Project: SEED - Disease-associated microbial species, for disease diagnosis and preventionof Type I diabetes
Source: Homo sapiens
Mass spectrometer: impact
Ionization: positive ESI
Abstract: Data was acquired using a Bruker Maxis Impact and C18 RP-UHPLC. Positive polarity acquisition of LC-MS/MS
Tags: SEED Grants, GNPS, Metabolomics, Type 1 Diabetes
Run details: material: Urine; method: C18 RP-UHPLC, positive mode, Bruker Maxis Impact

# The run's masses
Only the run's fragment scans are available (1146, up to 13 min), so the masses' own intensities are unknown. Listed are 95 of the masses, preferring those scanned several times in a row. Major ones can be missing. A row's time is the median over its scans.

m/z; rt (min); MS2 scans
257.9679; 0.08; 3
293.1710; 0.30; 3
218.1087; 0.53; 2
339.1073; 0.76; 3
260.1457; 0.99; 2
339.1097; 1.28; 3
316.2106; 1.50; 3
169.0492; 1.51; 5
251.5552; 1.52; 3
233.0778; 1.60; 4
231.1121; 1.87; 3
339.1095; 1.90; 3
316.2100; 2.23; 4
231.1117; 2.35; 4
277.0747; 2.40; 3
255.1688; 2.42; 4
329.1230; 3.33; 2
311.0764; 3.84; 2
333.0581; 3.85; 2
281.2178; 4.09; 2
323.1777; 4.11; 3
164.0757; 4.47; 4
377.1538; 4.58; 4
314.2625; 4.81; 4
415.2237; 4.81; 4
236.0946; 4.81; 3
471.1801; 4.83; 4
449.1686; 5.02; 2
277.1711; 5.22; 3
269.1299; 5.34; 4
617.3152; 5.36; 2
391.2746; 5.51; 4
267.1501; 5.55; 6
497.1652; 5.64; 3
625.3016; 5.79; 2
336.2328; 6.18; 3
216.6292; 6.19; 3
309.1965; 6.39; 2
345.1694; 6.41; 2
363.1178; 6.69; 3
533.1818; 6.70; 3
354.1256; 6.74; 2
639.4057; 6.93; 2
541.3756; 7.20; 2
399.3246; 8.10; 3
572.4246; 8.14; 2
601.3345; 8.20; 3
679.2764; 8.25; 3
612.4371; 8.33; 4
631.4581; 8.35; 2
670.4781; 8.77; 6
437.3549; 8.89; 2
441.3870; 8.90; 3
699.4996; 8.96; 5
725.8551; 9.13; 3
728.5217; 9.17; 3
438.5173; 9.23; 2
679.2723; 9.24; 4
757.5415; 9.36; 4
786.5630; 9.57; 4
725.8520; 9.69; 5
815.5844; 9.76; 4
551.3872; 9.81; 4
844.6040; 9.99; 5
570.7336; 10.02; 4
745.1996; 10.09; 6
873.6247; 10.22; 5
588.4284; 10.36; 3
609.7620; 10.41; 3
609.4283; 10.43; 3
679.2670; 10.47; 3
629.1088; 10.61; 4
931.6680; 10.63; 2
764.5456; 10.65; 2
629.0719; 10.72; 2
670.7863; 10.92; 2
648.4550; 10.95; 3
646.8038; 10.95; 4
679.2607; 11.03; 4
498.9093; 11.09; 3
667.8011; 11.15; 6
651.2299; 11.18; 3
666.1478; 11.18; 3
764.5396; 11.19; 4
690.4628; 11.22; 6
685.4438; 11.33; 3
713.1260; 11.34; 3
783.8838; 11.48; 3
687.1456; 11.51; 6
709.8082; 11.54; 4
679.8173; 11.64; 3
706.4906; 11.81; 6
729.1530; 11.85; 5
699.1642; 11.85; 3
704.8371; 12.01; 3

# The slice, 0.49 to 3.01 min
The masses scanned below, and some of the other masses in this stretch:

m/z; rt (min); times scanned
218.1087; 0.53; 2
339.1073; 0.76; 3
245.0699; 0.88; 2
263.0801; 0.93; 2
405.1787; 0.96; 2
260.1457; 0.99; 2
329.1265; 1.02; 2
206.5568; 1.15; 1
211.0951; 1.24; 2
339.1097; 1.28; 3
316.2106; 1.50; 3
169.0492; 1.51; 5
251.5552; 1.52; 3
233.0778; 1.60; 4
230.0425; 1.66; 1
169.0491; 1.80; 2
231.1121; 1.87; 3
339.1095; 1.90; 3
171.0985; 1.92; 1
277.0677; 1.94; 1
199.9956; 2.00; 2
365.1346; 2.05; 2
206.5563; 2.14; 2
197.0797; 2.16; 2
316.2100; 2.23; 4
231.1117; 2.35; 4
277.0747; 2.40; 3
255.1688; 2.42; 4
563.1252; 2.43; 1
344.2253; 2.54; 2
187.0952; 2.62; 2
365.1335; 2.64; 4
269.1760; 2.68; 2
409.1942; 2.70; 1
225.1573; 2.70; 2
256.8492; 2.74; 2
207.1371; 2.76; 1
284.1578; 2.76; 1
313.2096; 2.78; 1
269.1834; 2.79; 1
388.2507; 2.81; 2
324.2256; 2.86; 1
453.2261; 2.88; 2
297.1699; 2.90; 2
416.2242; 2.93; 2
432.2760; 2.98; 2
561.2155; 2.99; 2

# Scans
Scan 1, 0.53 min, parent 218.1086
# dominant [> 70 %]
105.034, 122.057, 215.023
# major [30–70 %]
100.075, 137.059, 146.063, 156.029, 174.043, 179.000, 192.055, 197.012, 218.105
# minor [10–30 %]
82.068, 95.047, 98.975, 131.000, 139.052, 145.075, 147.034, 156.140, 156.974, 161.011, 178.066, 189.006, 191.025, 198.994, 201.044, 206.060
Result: Small ions: 156.140 C9H18NO+.

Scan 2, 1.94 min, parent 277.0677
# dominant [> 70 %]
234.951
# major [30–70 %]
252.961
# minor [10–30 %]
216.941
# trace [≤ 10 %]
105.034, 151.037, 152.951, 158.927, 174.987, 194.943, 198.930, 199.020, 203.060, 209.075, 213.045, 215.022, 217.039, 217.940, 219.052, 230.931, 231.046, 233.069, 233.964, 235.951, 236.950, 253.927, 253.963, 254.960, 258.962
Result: Reads as inorganic or metal-containing ion. This scan alone may not settle the call.

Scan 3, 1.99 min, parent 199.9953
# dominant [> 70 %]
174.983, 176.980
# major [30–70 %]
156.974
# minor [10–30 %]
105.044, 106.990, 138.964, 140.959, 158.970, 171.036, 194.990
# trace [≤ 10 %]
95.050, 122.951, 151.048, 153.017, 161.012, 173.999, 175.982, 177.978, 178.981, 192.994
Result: Reads as inorganic or metal-containing ion.

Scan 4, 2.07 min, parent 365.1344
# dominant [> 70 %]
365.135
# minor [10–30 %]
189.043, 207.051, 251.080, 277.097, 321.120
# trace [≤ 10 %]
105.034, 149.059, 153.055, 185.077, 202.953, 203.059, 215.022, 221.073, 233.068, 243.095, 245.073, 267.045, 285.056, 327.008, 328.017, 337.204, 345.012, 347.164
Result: Tentative composition C20H22NaO5+. Another ion of the same compound would help confirm this.

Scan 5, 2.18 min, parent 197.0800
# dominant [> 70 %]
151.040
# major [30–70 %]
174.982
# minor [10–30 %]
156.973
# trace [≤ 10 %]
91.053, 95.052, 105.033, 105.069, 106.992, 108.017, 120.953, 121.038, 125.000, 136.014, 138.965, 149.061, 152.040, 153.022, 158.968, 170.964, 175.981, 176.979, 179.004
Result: Tentative composition C10H13O4+.
Peak formulas, by exact mass:
- 151.040 C8H7O3+
- 149.061 C9H9O2+
- 105.033 C7H5O+
- 91.053 C7H7+
Ranked candidates for C10H12O4 [M+H]+:
- Ethyl vanillate, CCOC(=O)c1ccc(O)c(OC)c1 (0.29)
- something else (0.71)

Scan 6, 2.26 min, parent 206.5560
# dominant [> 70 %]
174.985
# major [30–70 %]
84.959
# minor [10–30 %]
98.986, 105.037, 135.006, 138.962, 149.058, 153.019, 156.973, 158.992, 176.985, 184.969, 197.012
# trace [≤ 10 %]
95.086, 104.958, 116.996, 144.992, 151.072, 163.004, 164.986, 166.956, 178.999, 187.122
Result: Reads as inorganic or metal-containing ion.

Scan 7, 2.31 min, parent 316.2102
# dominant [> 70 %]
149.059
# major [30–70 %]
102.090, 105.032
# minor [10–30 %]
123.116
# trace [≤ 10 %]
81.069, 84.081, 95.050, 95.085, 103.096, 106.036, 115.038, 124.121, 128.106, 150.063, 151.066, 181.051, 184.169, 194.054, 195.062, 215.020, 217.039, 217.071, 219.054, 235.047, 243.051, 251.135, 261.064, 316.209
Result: A weak lead: CAR 9:1;O, C16H29NO5, [M+H]+. This scan alone may not settle the call.
Peak formulas, by exact mass:
- 316.209 precursor
- 149.059 C9H9O2+
- 123.116 C9H15+
- 115.038 C5H7O3+
- 105.032 C7H5O+
- 102.090 C5H12NO+
- 81.069 C6H9+

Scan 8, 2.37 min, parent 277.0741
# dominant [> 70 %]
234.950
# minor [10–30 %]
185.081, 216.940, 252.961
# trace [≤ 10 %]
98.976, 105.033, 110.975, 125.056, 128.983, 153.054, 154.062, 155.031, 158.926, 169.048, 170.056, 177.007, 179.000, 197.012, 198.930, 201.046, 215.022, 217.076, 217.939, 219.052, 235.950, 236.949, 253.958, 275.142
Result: Composition C12H13N4O2S+; not identified further. This scan alone may not settle the call. Much of the strong signal is not assigned to this ion.

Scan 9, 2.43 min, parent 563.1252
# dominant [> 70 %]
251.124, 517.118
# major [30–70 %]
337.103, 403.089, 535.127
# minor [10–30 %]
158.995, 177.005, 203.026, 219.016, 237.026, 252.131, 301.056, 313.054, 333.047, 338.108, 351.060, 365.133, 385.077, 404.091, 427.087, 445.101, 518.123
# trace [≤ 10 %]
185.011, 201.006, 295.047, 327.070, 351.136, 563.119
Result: Neutral losses: CO to 535.127, CH2O2 to 517.118.

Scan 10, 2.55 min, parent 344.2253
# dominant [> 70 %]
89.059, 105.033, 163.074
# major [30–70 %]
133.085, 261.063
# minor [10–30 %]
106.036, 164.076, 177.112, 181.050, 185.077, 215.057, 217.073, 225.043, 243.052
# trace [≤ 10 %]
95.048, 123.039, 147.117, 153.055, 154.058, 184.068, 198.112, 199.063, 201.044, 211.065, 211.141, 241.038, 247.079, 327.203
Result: Likely heptaethylene glycol, OCCOCCOCCOCCOCCOCCOCCO (C14H30O8, [M+NH4]+).
Peak formulas, by exact mass:
- 327.203 C14H31O8+
- 177.112 C8H17O4+
- 163.074 C10H11O2+
- 153.055 C8H9O3+
- 147.117 C11H15+
- 133.085 C6H13O3+
- 105.033 C7H5O+
- 95.048 C6H7O+
- 89.059 C4H9O2+
Ranked candidates for C14H30O8 [M+NH4]+:
- heptaethylene glycol, OCCOCCOCCOCCOCCOCCOCCO (0.73)
- something else (0.27)

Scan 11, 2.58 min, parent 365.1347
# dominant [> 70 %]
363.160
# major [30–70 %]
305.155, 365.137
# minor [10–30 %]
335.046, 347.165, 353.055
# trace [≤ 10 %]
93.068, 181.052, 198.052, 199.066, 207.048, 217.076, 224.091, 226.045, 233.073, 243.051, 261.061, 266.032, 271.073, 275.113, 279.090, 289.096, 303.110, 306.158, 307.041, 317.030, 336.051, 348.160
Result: Tentative composition C20H22NaO5+. Another ion of the same compound would help confirm this. Much of the strong signal is not assigned to this ion.

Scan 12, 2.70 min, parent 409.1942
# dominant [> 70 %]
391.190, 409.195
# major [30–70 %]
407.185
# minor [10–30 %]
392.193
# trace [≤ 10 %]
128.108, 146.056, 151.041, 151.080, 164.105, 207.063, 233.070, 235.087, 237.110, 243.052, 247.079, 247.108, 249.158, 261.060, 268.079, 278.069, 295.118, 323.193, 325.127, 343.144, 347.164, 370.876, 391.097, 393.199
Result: No annotation.

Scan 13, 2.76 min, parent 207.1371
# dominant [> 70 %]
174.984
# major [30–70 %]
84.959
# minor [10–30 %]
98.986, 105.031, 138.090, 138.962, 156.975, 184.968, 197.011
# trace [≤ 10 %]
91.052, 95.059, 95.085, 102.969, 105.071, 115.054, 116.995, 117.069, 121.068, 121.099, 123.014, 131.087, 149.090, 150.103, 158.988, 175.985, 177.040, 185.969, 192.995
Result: Tentative composition C13H19O2+. Much of the strong signal is not assigned to this ion.

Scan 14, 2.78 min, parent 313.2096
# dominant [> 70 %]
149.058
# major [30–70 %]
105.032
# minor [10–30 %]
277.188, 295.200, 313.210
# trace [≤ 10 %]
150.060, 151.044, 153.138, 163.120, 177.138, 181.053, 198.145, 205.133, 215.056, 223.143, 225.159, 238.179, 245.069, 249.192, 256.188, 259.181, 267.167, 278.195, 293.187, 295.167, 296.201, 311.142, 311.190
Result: Tentative composition C16H29N2O4+.
Peak formulas, by exact mass:
- 313.210 precursor
- 295.200 C16H27N2O3+
- 277.188 C16H25N2O2+
- 256.188 C14H26NO3+
- 223.143 C12H19N2O2+
- 177.138 C11H17N2+
- 153.138 C9H17N2+
- 149.058 C9H9O2+
- 105.032 C7H5O+
Ranked candidates for C16H28N2O4 [M+H]+:
- 3-[3,5,6-tris(3-hydroxypropyl)pyrazin-2-yl]propan-1-ol, OCCCc1nc(CCCO)c(CCCO)nc1CCCO (0.24)
- 2-[5-(3,4-dihydroxyhexan-2-yl)pyrazin-2-yl]hexane-3,4-diol, CCC(O)C(O)C(C)c1cnc(C(C)C(O)C(O)CC)cn1 (0.16)
- 3-[3,5,6-tris(3-hydroxypropyl)pyridazin-4-yl]propan-1-ol, OCCCc1nnc(CCCO)c(CCCO)c1CCCO (0.05)
- 1-[3,5,6-tris(1-hydroxypropyl)pyridazin-4-yl]propan-1-ol, CCC(O)c1nnc(C(O)CC)c(C(O)CC)c1C(O)CC (0.05)
- something else (0.50)

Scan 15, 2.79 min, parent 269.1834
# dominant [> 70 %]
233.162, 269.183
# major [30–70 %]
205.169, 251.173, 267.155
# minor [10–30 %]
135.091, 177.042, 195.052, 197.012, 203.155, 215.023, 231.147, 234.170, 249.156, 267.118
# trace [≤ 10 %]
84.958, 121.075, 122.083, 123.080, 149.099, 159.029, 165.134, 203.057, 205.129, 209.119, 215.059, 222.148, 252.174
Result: Tentative composition C14H25N2O3+.
Peak formulas, by exact mass:
- 269.183 precursor
- 251.173 C14H23N2O2+
- 233.162 C14H21N2O+
- 222.148 C13H20NO2+
- 209.119 C12H17O3+
- 205.169 C13H21N2+
- 203.155 C13H19N2+
- 135.091 C8H11N2+
- 123.080 C8H11O+
- 121.075 C7H9N2+

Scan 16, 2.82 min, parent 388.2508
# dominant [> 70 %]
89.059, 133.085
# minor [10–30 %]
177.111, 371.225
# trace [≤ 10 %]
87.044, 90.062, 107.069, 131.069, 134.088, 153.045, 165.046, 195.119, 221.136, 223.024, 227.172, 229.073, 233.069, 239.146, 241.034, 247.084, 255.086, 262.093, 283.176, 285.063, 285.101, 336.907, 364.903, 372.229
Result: Likely Octaethylene glycol, OCCOCCOCCOCCOCCOCCOCCOCCO (C16H34O9, [M+NH4]+). Likely class: Organooxygen compounds.
Peak formulas, by exact mass:
- 371.225 C16H35O9+
- 283.176 C12H27O7+
- 177.111 C8H17O4+
- 133.085 C6H13O3+
- 89.059 C4H9O2+
- 87.044 C4H7O2+
Ranked candidates for C16H34O9 [M+NH4]+:
- Octaethylene glycol, OCCOCCOCCOCCOCCOCCOCCOCCO (0.86)
- something else (0.14)

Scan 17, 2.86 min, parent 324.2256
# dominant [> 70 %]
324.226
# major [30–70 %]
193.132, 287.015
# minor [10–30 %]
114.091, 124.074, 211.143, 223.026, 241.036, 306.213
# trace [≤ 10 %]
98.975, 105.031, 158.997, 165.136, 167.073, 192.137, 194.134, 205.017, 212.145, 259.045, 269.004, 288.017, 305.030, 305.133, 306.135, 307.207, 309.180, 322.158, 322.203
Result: Tentative composition C17H30N3O3+. This scan alone may not settle the call.

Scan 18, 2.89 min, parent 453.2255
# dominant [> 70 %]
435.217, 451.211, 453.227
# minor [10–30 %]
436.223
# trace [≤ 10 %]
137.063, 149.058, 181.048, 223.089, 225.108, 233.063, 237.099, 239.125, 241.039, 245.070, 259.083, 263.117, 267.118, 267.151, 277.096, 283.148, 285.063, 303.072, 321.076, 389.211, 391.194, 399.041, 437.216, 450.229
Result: Neutral losses: H2O to 435.217.

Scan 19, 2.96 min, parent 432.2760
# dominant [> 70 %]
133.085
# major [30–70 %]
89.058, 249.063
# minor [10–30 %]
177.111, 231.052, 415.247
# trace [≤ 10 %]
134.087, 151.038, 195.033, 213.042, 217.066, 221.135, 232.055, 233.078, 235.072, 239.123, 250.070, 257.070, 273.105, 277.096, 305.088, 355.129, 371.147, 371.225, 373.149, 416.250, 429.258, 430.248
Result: Likely Nonaethylene glycol, OCCOCCOCCOCCOCCOCCOCCOCCOCCO (C18H38O10, [M+NH4]+).
Peak formulas, by exact mass:
- 221.135 C17H17+
- 177.111 C8H17O4+
- 133.085 C6H13O3+
- 89.058 C4H9O2+
Ranked candidates for C18H38O10 [M+NH4]+:
- Nonaethylene glycol, OCCOCCOCCOCCOCCOCCOCCOCCOCCO (0.76)
- something else (0.24)

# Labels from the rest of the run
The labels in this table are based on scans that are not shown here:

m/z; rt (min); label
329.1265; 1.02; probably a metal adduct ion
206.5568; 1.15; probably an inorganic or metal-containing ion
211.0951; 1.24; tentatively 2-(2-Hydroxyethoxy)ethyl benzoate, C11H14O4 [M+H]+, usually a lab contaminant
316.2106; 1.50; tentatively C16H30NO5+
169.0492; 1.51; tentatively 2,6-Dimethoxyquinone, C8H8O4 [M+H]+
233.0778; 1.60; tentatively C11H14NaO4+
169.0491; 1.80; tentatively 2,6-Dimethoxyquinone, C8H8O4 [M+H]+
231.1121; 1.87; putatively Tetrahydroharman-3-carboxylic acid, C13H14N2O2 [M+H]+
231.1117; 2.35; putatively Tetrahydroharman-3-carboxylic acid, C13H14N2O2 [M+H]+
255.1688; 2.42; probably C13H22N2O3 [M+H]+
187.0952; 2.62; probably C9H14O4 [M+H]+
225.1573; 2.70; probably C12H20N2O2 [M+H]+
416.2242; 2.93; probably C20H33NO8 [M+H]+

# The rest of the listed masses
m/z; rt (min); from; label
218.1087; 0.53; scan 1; unassigned
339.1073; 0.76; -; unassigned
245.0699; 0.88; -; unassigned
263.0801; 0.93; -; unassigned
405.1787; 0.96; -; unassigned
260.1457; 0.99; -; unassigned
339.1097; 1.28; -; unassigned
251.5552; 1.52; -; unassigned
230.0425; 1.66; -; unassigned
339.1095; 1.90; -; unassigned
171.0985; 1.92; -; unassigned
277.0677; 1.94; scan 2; probably an inorganic or metal-containing ion
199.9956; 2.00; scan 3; probably an inorganic or metal-containing ion
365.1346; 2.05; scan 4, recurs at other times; tentatively C20H22NaO5+ (perhaps background, or a peak's tail)
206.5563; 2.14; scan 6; probably an inorganic or metal-containing ion
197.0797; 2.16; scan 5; tentatively C10H13O4+
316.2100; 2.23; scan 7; tentatively CAR 9:1;O, C16H29NO5 [M+H]+
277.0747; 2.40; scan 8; probably C12H13N4O2S+ (the spectrum may be mixed)
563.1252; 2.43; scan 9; unassigned
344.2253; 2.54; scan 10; likely heptaethylene glycol, C14H30O8 [M+NH4]+, usually a lab contaminant
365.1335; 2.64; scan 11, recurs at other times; tentatively C20H22NaO5+ (the spectrum may be mixed) (perhaps background, or a peak's tail)
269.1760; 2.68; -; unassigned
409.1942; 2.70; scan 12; unassigned
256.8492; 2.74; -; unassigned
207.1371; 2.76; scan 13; tentatively C13H19O2+ (the spectrum may be mixed)
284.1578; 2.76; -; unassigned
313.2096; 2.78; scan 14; tentatively C16H29N2O4+
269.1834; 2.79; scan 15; tentatively C14H25N2O3+
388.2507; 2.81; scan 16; likely Octaethylene glycol, C16H34O9 [M+NH4]+, usually a lab contaminant
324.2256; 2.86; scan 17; tentatively C17H30N3O3+
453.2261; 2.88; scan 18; unassigned
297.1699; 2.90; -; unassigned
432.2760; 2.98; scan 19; likely Nonaethylene glycol, C18H38O10 [M+NH4]+, usually a lab contaminant
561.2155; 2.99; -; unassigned